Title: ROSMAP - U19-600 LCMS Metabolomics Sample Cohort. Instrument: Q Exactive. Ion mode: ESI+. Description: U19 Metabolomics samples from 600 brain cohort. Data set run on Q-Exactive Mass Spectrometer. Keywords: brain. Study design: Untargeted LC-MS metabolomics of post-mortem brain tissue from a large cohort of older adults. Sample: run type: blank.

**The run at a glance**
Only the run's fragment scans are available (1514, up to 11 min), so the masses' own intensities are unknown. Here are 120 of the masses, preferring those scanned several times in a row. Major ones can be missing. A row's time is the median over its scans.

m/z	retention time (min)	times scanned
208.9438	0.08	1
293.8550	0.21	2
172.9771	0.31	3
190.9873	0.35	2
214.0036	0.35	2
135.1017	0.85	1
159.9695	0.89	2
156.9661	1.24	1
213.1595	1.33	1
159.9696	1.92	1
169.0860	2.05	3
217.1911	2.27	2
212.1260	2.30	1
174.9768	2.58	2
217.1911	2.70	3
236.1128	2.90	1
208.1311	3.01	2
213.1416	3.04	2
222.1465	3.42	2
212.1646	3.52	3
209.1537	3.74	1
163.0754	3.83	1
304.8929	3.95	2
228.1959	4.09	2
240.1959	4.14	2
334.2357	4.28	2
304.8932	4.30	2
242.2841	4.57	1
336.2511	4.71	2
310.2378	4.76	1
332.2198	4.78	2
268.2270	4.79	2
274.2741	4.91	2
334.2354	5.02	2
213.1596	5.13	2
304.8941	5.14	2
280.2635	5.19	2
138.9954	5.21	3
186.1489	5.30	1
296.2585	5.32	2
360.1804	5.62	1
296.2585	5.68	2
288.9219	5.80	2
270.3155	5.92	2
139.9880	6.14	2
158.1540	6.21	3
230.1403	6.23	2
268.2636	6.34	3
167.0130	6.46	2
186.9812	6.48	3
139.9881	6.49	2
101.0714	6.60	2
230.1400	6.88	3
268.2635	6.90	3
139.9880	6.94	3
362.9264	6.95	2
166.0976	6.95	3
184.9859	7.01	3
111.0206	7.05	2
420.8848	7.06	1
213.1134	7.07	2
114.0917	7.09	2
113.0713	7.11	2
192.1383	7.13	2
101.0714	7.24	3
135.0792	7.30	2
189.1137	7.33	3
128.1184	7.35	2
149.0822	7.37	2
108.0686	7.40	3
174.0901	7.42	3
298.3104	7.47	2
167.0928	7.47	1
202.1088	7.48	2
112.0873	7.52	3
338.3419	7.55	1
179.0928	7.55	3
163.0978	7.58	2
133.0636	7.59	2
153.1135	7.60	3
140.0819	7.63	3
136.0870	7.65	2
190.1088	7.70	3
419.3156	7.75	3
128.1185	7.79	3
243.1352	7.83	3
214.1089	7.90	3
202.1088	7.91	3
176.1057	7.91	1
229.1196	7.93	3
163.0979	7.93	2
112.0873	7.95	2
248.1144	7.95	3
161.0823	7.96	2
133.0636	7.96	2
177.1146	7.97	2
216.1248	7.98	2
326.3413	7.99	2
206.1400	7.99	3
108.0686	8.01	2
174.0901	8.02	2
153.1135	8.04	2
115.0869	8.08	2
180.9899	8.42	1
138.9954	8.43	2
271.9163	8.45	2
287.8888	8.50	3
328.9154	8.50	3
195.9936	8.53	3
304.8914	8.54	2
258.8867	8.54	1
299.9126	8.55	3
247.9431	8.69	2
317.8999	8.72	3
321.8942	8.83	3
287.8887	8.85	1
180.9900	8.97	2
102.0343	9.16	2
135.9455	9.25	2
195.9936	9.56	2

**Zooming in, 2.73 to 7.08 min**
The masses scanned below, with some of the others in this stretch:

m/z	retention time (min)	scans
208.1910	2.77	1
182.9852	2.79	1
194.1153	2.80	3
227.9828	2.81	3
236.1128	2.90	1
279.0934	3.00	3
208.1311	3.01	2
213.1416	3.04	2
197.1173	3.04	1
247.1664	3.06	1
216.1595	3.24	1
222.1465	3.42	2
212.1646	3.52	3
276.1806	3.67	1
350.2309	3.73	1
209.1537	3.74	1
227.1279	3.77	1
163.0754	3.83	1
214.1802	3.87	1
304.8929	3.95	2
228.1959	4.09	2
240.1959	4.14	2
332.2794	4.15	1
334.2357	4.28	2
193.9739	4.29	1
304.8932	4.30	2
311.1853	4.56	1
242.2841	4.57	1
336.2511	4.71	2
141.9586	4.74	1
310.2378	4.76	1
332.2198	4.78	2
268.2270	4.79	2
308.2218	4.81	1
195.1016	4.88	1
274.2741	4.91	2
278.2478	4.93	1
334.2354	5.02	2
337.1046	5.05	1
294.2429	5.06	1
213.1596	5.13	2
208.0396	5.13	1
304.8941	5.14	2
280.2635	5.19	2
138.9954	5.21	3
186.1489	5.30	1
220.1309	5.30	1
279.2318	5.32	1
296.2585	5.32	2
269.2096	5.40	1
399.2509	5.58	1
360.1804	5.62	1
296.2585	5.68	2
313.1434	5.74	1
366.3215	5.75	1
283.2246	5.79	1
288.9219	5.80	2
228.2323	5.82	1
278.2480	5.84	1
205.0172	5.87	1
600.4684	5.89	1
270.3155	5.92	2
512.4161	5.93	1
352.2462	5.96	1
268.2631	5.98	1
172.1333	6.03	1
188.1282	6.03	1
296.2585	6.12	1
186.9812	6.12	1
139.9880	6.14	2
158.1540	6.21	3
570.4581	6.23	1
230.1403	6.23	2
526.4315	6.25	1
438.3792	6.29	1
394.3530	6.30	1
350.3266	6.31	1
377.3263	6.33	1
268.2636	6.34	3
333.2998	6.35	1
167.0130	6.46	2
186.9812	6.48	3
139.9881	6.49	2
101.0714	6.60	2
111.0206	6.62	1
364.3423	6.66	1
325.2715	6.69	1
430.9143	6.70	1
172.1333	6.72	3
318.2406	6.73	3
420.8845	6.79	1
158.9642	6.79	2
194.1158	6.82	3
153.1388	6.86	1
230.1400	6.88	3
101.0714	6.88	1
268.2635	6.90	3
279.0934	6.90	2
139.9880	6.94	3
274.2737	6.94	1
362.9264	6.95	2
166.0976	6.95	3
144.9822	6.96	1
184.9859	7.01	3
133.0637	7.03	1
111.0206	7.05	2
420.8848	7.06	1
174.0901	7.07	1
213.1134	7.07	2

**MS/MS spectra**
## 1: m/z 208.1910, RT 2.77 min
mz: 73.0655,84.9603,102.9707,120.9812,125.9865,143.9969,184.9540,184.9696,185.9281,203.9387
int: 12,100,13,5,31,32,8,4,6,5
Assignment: Ion formula probably C10H26NO3+. The call may need more than this one scan. Much of the strong signal is not assigned to this ion.

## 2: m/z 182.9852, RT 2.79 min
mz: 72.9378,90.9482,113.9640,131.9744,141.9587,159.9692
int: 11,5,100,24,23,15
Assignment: Likely inorganic or metal-containing ion. (p = 0.80)

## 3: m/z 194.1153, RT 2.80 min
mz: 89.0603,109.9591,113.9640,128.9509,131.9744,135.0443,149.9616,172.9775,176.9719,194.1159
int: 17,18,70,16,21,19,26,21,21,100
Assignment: Likely inorganic or metal-containing ion. A better scan would help confirm this. (p = 0.78)

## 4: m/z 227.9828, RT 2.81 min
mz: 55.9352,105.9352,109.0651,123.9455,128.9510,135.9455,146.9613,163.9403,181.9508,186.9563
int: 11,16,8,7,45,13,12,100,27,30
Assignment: Likely inorganic or metal-containing ion. (p = 0.80)

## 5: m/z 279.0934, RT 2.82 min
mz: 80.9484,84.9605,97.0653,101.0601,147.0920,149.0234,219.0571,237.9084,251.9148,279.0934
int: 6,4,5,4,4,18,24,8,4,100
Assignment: The ion is C18H16OP+. A better scan would help confirm this.

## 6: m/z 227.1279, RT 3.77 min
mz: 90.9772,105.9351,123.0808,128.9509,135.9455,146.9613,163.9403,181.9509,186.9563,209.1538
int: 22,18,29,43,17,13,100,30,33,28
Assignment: Ion formula probably C12H19O4+. A better scan would help confirm this. Much of the strong signal is not assigned to this ion.

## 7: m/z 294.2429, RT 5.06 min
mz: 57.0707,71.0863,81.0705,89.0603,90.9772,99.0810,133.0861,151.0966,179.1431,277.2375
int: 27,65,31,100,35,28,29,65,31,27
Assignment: The ion is C18H32NO2+. (p = 1.00).
Assigned peaks:
- m/z 57.0707 C4H9+
- m/z 71.0863 C5H11+
- m/z 81.0705 C6H9+
- m/z 99.0810 C6H11O+
- m/z 179.1431 C12H19O+

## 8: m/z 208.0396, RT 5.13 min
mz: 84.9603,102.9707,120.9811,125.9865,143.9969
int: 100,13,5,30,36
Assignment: Reads as calcium adduct ion (CaC7H10N3O2+). (p = 0.80)

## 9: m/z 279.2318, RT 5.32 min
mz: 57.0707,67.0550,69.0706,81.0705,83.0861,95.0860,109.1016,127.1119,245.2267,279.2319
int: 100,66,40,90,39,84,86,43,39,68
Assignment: The ion is C18H31O2+. (p = 1.00). Class: Fatty Acyls.
Assigned peaks:
- m/z 57.0707 C4H9+
- m/z 67.0550 C5H7+
- m/z 69.0706 C5H9+
- m/z 81.0705 C6H9+
- m/z 83.0861 C6H11+
- m/z 95.0860 C7H11+
- m/z 109.1016 C8H13+
- m/z 127.1119 C8H15O+
- m/z 279.2319 C18H31O2+ (precursor)

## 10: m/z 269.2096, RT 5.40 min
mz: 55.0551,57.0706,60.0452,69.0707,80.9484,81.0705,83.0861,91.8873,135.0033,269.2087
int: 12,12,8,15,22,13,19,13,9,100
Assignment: No confident formula. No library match.

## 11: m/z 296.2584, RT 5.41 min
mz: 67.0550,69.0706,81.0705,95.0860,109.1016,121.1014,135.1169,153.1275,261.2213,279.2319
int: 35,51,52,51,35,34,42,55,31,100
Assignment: The ion is C18H34NO2+. (p = 0.99).
Assigned peaks:
- m/z 67.0550 C5H7+
- m/z 69.0706 C5H9+
- m/z 81.0705 C6H9+
- m/z 95.0860 C7H11+
- m/z 109.1016 C8H13+
- m/z 121.1014 C9H13+
- m/z 135.1169 C10H15+
- m/z 153.1275 C10H17O+
- m/z 261.2213 C18H29O+ loss of H2O + NH3
- m/z 279.2319 C18H31O2+ loss of NH3

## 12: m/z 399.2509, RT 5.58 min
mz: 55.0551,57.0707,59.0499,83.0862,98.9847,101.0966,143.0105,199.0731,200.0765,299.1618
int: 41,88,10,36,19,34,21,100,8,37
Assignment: Best structure, with high confidence: Tri(butoxyethyl)phosphate, CCCCOCCOP(=O)(OCCOCCCC)OCCOCCCC (C18H39O7P, [M+H]+). (p = 0.97). Class: Organic phosphoric acids and derivatives.
Ranked candidates for C18H39O7P [M+H]+:
- Tri(butoxyethyl)phosphate, CCCCOCCOP(=O)(OCCOCCCC)OCCOCCCC: 0.97
- not listed: 0.03
Assigned peaks:
- m/z 55.0551 C4H7+
- m/z 57.0707 C4H9+ (piece *CCCC)
- m/z 59.0499 C3H7O+
- m/z 83.0862 C6H11+
- m/z 98.9847 H4O4P+
- m/z 101.0966 C6H13O+ (piece *CCOCCCC)
- m/z 143.0105 C2H8O5P+
- m/z 199.0731 C6H16O5P+
- m/z 299.1618 C12H28O6P+ (piece *OP(=O)(OCCOCCCC)OCCOCCCC)

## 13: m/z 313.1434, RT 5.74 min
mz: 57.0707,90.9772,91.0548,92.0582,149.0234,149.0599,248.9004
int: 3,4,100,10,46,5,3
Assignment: [M+H]+ of C19H20O4: Benzyl butyl phthalate, CCCCOC(=O)c1ccccc1C(=O)OCc1ccccc1, or an isomer much like it. (p = 0.94). Class: Benzene and substituted derivatives.
Assigned peaks:
- m/z 91.0548 C7H7+
- m/z 149.0234 C8H5O3+
- m/z 149.0599 C9H9O2+

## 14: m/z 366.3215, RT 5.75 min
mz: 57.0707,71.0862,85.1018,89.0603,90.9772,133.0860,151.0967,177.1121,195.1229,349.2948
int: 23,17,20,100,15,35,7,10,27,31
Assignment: Ion C19H44NO5+, likely [M+NH4]+ of C19H40O5; structure open. (p = 0.95). Class: Organooxygen compounds.
Ranked candidates for C19H40O5 [M+NH4]+:
- 2-[2-[2-(2-undecoxyethoxy)ethoxy]ethoxy]ethanol, CCCCCCCCCCCOCCOCCOCCOCCO: 0.49
- not listed: 0.51
Assigned peaks:
- m/z 57.0707 C4H9+
- m/z 71.0862 C5H11+
- m/z 85.1018 C6H13+
- m/z 151.0967 C6H15O4+
- m/z 195.1229 C8H19O5+
- m/z 349.2948 C19H41O5+ loss of NH3

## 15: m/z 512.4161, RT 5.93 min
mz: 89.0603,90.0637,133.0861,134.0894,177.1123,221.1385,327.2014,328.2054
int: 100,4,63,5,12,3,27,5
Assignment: Ion C26H58NO8+, likely [M+NH4]+ of C26H54O8; structure open. (p = 0.95). Class: Organooxygen compounds.
Assigned peaks:
- m/z 89.0603 C4H9O2+
- m/z 133.0861 C6H13O3+
- m/z 177.1123 C8H17O4+
- m/z 327.2014 C14H31O8+

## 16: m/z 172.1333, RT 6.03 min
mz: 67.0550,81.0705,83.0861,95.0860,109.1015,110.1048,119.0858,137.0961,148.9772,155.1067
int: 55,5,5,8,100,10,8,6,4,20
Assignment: Ion C9H18NO2+, likely [M+NH4]+ of C9H14O2; structure open. (p = 0.95).
Assigned peaks:
- m/z 67.0550 C5H7+
- m/z 81.0705 C6H9+ loss of C3H9NO2
- m/z 83.0861 C6H11+ loss of C3H7NO2
- m/z 95.0860 C7H11+ loss of C2H7NO2
- m/z 109.1015 C8H13+ loss of CH5NO2
- m/z 119.0858 C9H11+ loss of 2 H2O + NH3
- m/z 137.0961 C9H13O+ loss of H2O + NH3
- m/z 155.1067 C9H15O2+ loss of NH3

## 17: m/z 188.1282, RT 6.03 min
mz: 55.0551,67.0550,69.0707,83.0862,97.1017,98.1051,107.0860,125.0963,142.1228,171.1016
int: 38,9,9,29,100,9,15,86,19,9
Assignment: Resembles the [M+H]+ spectrum of Azelaic acid (O=C(O)CCCCCCCC(=O)O, m/z 189.1121); the precursor differs by +HN -O. So [M+H]+ of C9H17NO3. Probably O replaced by NH (such as acid to amide); the site is not known. Treat the relationship as a lead only.
Assigned peaks:
- m/z 55.0551 C4H7+
- m/z 67.0550 C5H7+
- m/z 69.0707 C5H9+
- m/z 83.0862 C6H11+
- m/z 97.1017 C7H13+ loss of C2H5NO3
- m/z 107.0860 C8H11+
- m/z 125.0963 C8H13O+ loss of CH5NO2
- m/z 142.1228 C8H16NO+ loss of CH2O2
- m/z 171.1016 C9H15O3+ loss of NH3

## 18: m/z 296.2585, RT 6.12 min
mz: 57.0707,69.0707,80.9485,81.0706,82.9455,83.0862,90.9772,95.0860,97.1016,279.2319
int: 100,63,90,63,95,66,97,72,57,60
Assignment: The ion is C18H34NO2+. (p = 0.96).
Assigned peaks:
- m/z 57.0707 C4H9+
- m/z 69.0707 C5H9+
- m/z 81.0706 C6H9+
- m/z 83.0862 C6H11+
- m/z 95.0860 C7H11+
- m/z 97.1016 C7H13+
- m/z 279.2319 C18H31O2+ loss of NH3

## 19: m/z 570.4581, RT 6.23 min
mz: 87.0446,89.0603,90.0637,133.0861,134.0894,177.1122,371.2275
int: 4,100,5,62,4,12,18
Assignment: Ion C29H64NO9+, likely [M+NH4]+ of C29H60O9; structure open. (p = 0.96). Class: Organooxygen compounds.
Ranked candidates for C29H60O9 [M+NH4]+:
- CCCCCCCCCCCC(C)OCCOCCOCCOCCOCCOCCOCCOCCO: 0.26
- CCCCCCCCCCCCCOCCOCCOCCOCCOCCOCCOCCOCCO: 0.14
- CCCCCCCCCCC(CC)OCCOCCOCCOCCOCCOCCOCCOCCO (in silico): 0.04
- CCCCCCC(CCCCCC)OCCOCCOCCOCCOCCOCCOCCOCCO (in silico): 0.03
- not listed: 0.53
Assigned peaks:
- m/z 89.0603 C4H9O2+
- m/z 133.0861 C6H13O3+
- m/z 177.1122 C8H17O4+
- m/z 371.2275 C16H35O9+

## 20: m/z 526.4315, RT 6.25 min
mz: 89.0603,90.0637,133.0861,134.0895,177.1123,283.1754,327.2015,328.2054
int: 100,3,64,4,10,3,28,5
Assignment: Ion C27H60NO8+, likely [M+NH4]+ of C27H56O8; structure open. (p = 0.99). Class: Organooxygen compounds.
Ranked candidates for C27H56O8 [M+NH4]+:
- CCCCCCCCCCCCCOCCOCCOCCOCCOCCOCCOCCO: 0.19
- CCCCCCCCCCCC(C)OCCOCCOCCOCCOCCOCCOCCO (in silico): 0.10
- not listed: 0.71
Assigned peaks:
- m/z 327.2015 C14H31O8+

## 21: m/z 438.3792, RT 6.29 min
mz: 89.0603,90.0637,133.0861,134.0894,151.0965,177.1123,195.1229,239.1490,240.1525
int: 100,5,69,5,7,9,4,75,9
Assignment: Ion C23H52NO6+, likely [M+NH4]+ of C23H48O6; structure open. (p = 0.90). Class: Organooxygen compounds.
Ranked candidates for C23H48O6 [M+NH4]+:
- 2-[2-[2-[2-(2-tridecoxyethoxy)ethoxy]ethoxy]ethoxy]ethanol, CCCCCCCCCCCCCOCCOCCOCCOCCOCCO: 0.13
- CCCCCCCCCCCC(C)OCCOCCOCCOCCOCCO (in silico): 0.08
- CCCCCCCC(CCCCC)OCCOCCOCCOCCOCCO: 0.03
- not listed: 0.76
Assigned peaks:
- m/z 151.0965 C6H15O4+
- m/z 195.1229 C8H19O5+
- m/z 239.1490 C10H23O6+

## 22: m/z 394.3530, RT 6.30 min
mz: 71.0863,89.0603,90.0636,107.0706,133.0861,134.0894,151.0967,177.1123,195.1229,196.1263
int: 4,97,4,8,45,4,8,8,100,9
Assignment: Ion C21H48NO5+, likely [M+NH4]+ of C21H44O5; structure open. (p = 0.98).
Ranked candidates for C21H44O5 [M+NH4]+:
- 2-[2-[2-(2-tridecoxyethoxy)ethoxy]ethoxy]ethanol, CCCCCCCCCCCCCOCCOCCOCCOCCO: 0.13
- 2-[2-[2-(2-tridecan-7-yloxyethoxy)ethoxy]ethoxy]ethanol, CCCCCCC(CCCCCC)OCCOCCOCCOCCO: 0.06
- CCCCCCCCCCCC(C)OCCOCCOCCOCCO (in silico): 0.04
- not listed: 0.77
Assigned peaks:
- m/z 71.0863 C5H11+
- m/z 107.0706 C4H11O3+
- m/z 151.0967 C6H15O4+
- m/z 195.1229 C8H19O5+

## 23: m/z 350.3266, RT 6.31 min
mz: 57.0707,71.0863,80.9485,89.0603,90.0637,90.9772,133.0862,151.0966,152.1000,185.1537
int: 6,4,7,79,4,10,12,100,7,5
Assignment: Ion C19H44NO4+, likely [M+NH4]+ of C19H40O4; structure open. (p = 0.94). Class: Organooxygen compounds.
Ranked candidates for C19H40O4 [M+NH4]+:
- 2-[2-(2-tridecoxyethoxy)ethoxy]ethanol, CCCCCCCCCCCCCOCCOCCOCCO: 0.50
- 2-[2-(2-tridecan-2-yloxyethoxy)ethoxy]ethanol, CCCCCCCCCCCC(C)OCCOCCOCCO: 0.09
- not listed: 0.41
Assigned peaks:
- m/z 57.0707 C4H9+
- m/z 71.0863 C5H11+
- m/z 151.0966 C6H15O4+
- m/z 185.1537 C11H21O2+

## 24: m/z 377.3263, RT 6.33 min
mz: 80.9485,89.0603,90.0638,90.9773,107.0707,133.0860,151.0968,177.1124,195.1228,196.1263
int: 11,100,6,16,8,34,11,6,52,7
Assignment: Comes out with scan 22, and the two masses fit one molecule, C21H44O5, as [M+NH4]+ there and [M+H]+ here. So this ion is probably C21H45O5+.
Ranked candidates for C21H44O5 [M+H]+:
- 2-[2-[2-(2-tridecoxyethoxy)ethoxy]ethoxy]ethanol, CCCCCCCCCCCCCOCCOCCOCCOCCO: 0.46
- 2-[2-[2-[2-(11-methyldodecoxy)ethoxy]ethoxy]ethoxy]ethanol, CC(C)CCCCCCCCCCOCCOCCOCCOCCO: 0.03
- not listed: 0.51
Assigned peaks:
- m/z 107.0707 C4H11O3+
- m/z 151.0968 C6H15O4+
- m/z 195.1228 C8H19O5+

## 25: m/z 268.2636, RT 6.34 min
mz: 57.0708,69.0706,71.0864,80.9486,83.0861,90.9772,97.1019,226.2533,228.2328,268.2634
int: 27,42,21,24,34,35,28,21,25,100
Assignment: The ion is C17H34NO+. (p = 0.99).
Assigned peaks:
- m/z 57.0708 C4H9+
- m/z 69.0706 C5H9+
- m/z 71.0864 C5H11+
- m/z 83.0861 C6H11+
- m/z 97.1019 C7H13+
- m/z 226.2533 C15H32N+ loss of C2H2O
- m/z 228.2328 C14H30NO+ loss of C3H4
- m/z 268.2634 C17H34NO+ (precursor)

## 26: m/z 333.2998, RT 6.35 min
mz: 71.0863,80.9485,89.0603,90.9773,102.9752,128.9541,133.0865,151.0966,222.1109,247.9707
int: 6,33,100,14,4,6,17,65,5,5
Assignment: Appears at about the same time as scan 23, and together they fit one molecule, C19H40O4, as [M+NH4]+ there and [M+H]+ here. Tentatively 2-[2-(2-tridecoxyethoxy)ethoxy]ethanol, CCCCCCCCCCCCCOCCOCCOCCO or a related isomer (C19H40O4, [M+H]+). (p = 0.69). Class: Organooxygen compounds.
Assigned peaks:
- m/z 71.0863 C5H11+
- m/z 151.0966 C6H15O4+

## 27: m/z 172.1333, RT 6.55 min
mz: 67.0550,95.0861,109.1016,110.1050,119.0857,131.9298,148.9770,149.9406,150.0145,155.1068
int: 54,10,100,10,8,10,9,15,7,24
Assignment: Ion C9H18NO2+, likely [M+NH4]+ of C9H14O2; structure open. (p = 0.94).
Assigned peaks:
- m/z 67.0550 C5H7+
- m/z 95.0861 C7H11+ loss of C2H7NO2
- m/z 109.1016 C8H13+ loss of CH5NO2
- m/z 119.0857 C9H11+ loss of 2 H2O + NH3
- m/z 155.1068 C9H15O2+ loss of NH3

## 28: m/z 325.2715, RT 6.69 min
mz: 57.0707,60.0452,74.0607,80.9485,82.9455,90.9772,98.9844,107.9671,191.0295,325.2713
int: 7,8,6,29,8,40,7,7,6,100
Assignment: Ion formula probably C18H38NaO3+. Another ion of the same compound would help confirm this.

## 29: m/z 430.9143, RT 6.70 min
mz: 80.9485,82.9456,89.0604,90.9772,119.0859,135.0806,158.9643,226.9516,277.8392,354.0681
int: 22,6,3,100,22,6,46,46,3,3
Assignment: Likely salt cluster ion. (p = 0.84)

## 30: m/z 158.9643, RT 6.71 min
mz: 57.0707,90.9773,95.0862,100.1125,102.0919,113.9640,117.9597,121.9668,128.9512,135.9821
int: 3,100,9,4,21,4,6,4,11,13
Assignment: Likely salt cluster ion. (p = 0.80)

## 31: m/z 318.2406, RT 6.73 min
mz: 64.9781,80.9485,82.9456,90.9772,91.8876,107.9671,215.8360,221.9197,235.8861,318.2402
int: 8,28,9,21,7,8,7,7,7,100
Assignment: The ion is C18H33NNaO2+. Another ion of the same compound would help confirm this.

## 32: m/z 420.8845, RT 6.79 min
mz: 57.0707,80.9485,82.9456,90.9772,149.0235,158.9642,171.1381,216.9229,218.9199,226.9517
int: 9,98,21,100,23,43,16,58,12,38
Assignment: Likely inorganic or metal-containing ion. (p = 0.80)

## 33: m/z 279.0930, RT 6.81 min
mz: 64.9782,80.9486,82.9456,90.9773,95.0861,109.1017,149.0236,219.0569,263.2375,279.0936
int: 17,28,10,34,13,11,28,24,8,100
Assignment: Ion formula probably C18H16OP+. A better scan would help confirm this. Much of the strong signal is not assigned to this ion.

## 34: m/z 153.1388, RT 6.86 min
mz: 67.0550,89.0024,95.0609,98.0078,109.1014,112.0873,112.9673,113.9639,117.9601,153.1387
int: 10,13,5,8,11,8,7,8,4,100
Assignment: Ion formula probably C9H17N2+. A better scan would help confirm this.

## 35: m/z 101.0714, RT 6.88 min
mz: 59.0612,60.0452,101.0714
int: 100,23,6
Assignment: Ion C4H9N2O+, likely [M+H]+ of C4H8N2O; structure open. (p = 0.82). Class: Carboxylic acids and derivatives.
Ranked candidates for C4H8N2O [M+H]+:
- N-(1-aminoethylidene)acetamide, CC(=O)N=C(C)N: 0.20
- N-(methyliminomethyl)acetamide, CN=CNC(C)=O: 0.05
- not listed: 0.75
Assigned peaks:
- m/z 59.0612 C2H7N2+ loss of C2H2O
- m/z 60.0452 C2H6NO+ loss of C2H3N
- m/z 101.0714 C4H9N2O+ (precursor)

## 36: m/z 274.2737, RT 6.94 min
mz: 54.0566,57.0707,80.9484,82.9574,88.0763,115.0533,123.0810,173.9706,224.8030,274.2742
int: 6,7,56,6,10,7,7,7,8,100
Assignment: Ion formula probably C16H36NO2+.

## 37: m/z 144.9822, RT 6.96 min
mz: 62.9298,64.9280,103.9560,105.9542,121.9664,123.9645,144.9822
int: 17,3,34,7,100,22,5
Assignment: Likely inorganic or metal-containing ion. (p = 0.80)

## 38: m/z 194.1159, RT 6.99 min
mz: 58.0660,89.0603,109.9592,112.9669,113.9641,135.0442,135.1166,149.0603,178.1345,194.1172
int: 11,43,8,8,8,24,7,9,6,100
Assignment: Ion C11H16NO2+, likely [M+H]+ of C11H15NO2; structure open. (p = 0.70).
Assigned peaks:
- m/z 58.0660 C3H8N+
- m/z 135.0442 C8H7O2+ loss of C3H9N
- m/z 135.1166 C10H15+ loss of CHNO2
- m/z 149.0603 C9H9O2+ loss of C2H7N
- m/z 194.1172 C11H16NO2+ (precursor)

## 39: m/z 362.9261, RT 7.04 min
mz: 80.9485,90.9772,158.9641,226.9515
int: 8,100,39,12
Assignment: Likely salt cluster ion. (p = 0.94)

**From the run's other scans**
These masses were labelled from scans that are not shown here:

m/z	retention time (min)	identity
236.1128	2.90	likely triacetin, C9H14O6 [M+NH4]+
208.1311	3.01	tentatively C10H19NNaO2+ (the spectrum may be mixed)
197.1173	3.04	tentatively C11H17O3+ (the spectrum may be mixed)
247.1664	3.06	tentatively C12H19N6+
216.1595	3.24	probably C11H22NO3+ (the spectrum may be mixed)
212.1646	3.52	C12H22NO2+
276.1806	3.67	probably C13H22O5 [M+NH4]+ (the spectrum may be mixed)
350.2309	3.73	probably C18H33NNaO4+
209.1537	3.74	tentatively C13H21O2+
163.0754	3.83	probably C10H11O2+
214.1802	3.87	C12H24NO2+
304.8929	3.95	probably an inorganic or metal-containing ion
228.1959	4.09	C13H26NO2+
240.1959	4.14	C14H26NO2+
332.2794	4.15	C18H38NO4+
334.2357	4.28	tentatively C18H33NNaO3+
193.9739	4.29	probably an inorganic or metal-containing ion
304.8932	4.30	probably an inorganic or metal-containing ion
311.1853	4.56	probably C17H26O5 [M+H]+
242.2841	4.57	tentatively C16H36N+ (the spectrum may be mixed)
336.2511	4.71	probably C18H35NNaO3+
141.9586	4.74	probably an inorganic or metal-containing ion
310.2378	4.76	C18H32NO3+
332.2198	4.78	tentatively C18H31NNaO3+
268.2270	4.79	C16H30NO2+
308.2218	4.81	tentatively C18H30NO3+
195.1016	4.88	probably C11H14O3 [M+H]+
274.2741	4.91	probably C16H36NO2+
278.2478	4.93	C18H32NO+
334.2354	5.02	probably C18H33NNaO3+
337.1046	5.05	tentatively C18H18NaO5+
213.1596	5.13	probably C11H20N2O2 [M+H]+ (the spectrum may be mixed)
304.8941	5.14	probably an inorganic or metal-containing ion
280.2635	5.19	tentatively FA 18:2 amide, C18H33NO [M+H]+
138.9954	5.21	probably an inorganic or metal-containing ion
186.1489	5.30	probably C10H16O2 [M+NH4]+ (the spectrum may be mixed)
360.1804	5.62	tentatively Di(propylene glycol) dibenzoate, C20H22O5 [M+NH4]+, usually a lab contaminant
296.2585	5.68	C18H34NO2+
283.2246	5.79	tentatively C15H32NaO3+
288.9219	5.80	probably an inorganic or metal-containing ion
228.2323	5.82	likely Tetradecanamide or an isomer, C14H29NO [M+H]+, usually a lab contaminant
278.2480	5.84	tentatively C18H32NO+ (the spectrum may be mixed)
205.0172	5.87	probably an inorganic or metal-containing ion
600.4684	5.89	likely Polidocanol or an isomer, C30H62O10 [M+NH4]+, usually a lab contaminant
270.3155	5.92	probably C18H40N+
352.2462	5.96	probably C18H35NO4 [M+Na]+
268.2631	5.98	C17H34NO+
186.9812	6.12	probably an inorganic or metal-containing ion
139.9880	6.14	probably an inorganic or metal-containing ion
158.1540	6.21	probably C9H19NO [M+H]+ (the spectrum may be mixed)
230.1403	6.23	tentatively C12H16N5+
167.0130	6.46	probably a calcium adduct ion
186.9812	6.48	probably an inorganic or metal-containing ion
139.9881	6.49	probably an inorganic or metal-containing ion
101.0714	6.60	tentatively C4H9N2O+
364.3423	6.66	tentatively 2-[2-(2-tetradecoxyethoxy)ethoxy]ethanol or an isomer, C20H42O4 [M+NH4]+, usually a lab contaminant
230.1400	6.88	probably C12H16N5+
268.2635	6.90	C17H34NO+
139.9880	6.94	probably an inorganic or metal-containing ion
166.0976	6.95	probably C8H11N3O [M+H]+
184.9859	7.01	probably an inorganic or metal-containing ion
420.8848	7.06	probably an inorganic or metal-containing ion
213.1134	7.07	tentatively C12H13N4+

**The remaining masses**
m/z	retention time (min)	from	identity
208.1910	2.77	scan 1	tentatively C10H26NO3+ (the spectrum may be mixed)
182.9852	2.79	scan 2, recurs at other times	probably an inorganic or metal-containing ion (perhaps background, or a peak's tail)
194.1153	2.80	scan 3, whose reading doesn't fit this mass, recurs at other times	no label (perhaps background, or a peak's tail)
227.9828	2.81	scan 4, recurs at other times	probably an inorganic or metal-containing ion (perhaps background, or a peak's tail)
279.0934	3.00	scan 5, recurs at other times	probably C18H16OP+ (perhaps background, or a peak's tail)
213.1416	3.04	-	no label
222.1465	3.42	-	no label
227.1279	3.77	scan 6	tentatively C12H19O4+ (the spectrum may be mixed)
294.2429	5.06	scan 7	C18H32NO2+
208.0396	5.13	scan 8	probably a calcium adduct ion
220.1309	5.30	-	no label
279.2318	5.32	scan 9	C18H31O2+
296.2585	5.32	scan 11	C18H34NO2+
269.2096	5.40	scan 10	no label
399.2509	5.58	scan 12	Tri(butoxyethyl)phosphate, C18H39O7P [M+H]+, usually a lab contaminant
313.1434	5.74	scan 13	Benzyl butyl phthalate or an isomer, C19H20O4 [M+H]+, usually a lab contaminant
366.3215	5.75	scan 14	probably C19H40O5 [M+NH4]+
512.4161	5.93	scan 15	probably C26H54O8 [M+NH4]+, in a PEG-type series, so probably a contaminant
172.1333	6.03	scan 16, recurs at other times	probably C9H14O2 [M+NH4]+ (perhaps background, or a peak's tail)
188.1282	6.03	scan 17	probably C9H17NO3 [M+H]+
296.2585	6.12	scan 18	C18H34NO2+
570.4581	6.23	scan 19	probably C29H60O9 [M+NH4]+, in a PEG-type series, so probably a contaminant
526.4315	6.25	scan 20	probably C27H56O8 [M+NH4]+, in a PEG-type series, so probably a contaminant
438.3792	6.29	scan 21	probably C23H48O6 [M+NH4]+, in a PEG-type series, so probably a contaminant
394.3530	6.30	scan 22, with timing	probably [M+NH4]+ of the molecule that gives 377.3263 (C21H44O5)
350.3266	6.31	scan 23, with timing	probably [M+NH4]+ of the molecule that gives 333.2998 (tentatively 2-[2-(2-tridecoxyethoxy)ethoxy]ethanol or an isomer), usually a lab contaminant
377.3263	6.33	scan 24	probably C21H44O5 [M+H]+
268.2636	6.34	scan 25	C17H34NO+
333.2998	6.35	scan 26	tentatively 2-[2-(2-tridecoxyethoxy)ethoxy]ethanol or an isomer, C19H40O4 [M+H]+, usually a lab contaminant
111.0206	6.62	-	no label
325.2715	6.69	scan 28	tentatively C18H38NaO3+
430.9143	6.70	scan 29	probably a salt cluster ion
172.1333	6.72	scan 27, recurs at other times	probably C9H14O2 [M+NH4]+ (perhaps background, or a peak's tail)
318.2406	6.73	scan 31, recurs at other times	probably C18H33NNaO2+ (perhaps background, or a peak's tail)
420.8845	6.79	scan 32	probably an inorganic or metal-containing ion
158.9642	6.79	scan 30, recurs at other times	probably a salt cluster ion (perhaps background, or a peak's tail)
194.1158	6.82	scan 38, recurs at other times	probably C11H15NO2 [M+H]+ (perhaps background, or a peak's tail)
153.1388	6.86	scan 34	tentatively C9H17N2+
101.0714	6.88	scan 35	probably C4H8N2O [M+H]+
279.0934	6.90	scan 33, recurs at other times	tentatively C18H16OP+ (the spectrum may be mixed) (perhaps background, or a peak's tail)
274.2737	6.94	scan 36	tentatively C16H36NO2+
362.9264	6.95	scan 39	probably a salt cluster ion
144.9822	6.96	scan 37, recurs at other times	probably an inorganic or metal-containing ion (perhaps background, or a peak's tail)
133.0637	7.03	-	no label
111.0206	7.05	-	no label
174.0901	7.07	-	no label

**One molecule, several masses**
- At 6.33 min, 2 masses probably come from one molecule, C21H44O5: 377.3263 [M+H]+ and 394.3530 [M+NH4]+.
- At 6.35 min, 2 masses probably come from one molecule, tentatively 2-[2-(2-tridecoxyethoxy)ethoxy]ethanol or an isomer (C19H40O4), usually a lab contaminant: 333.2998 [M+H]+ and 350.3266 [M+NH4]+.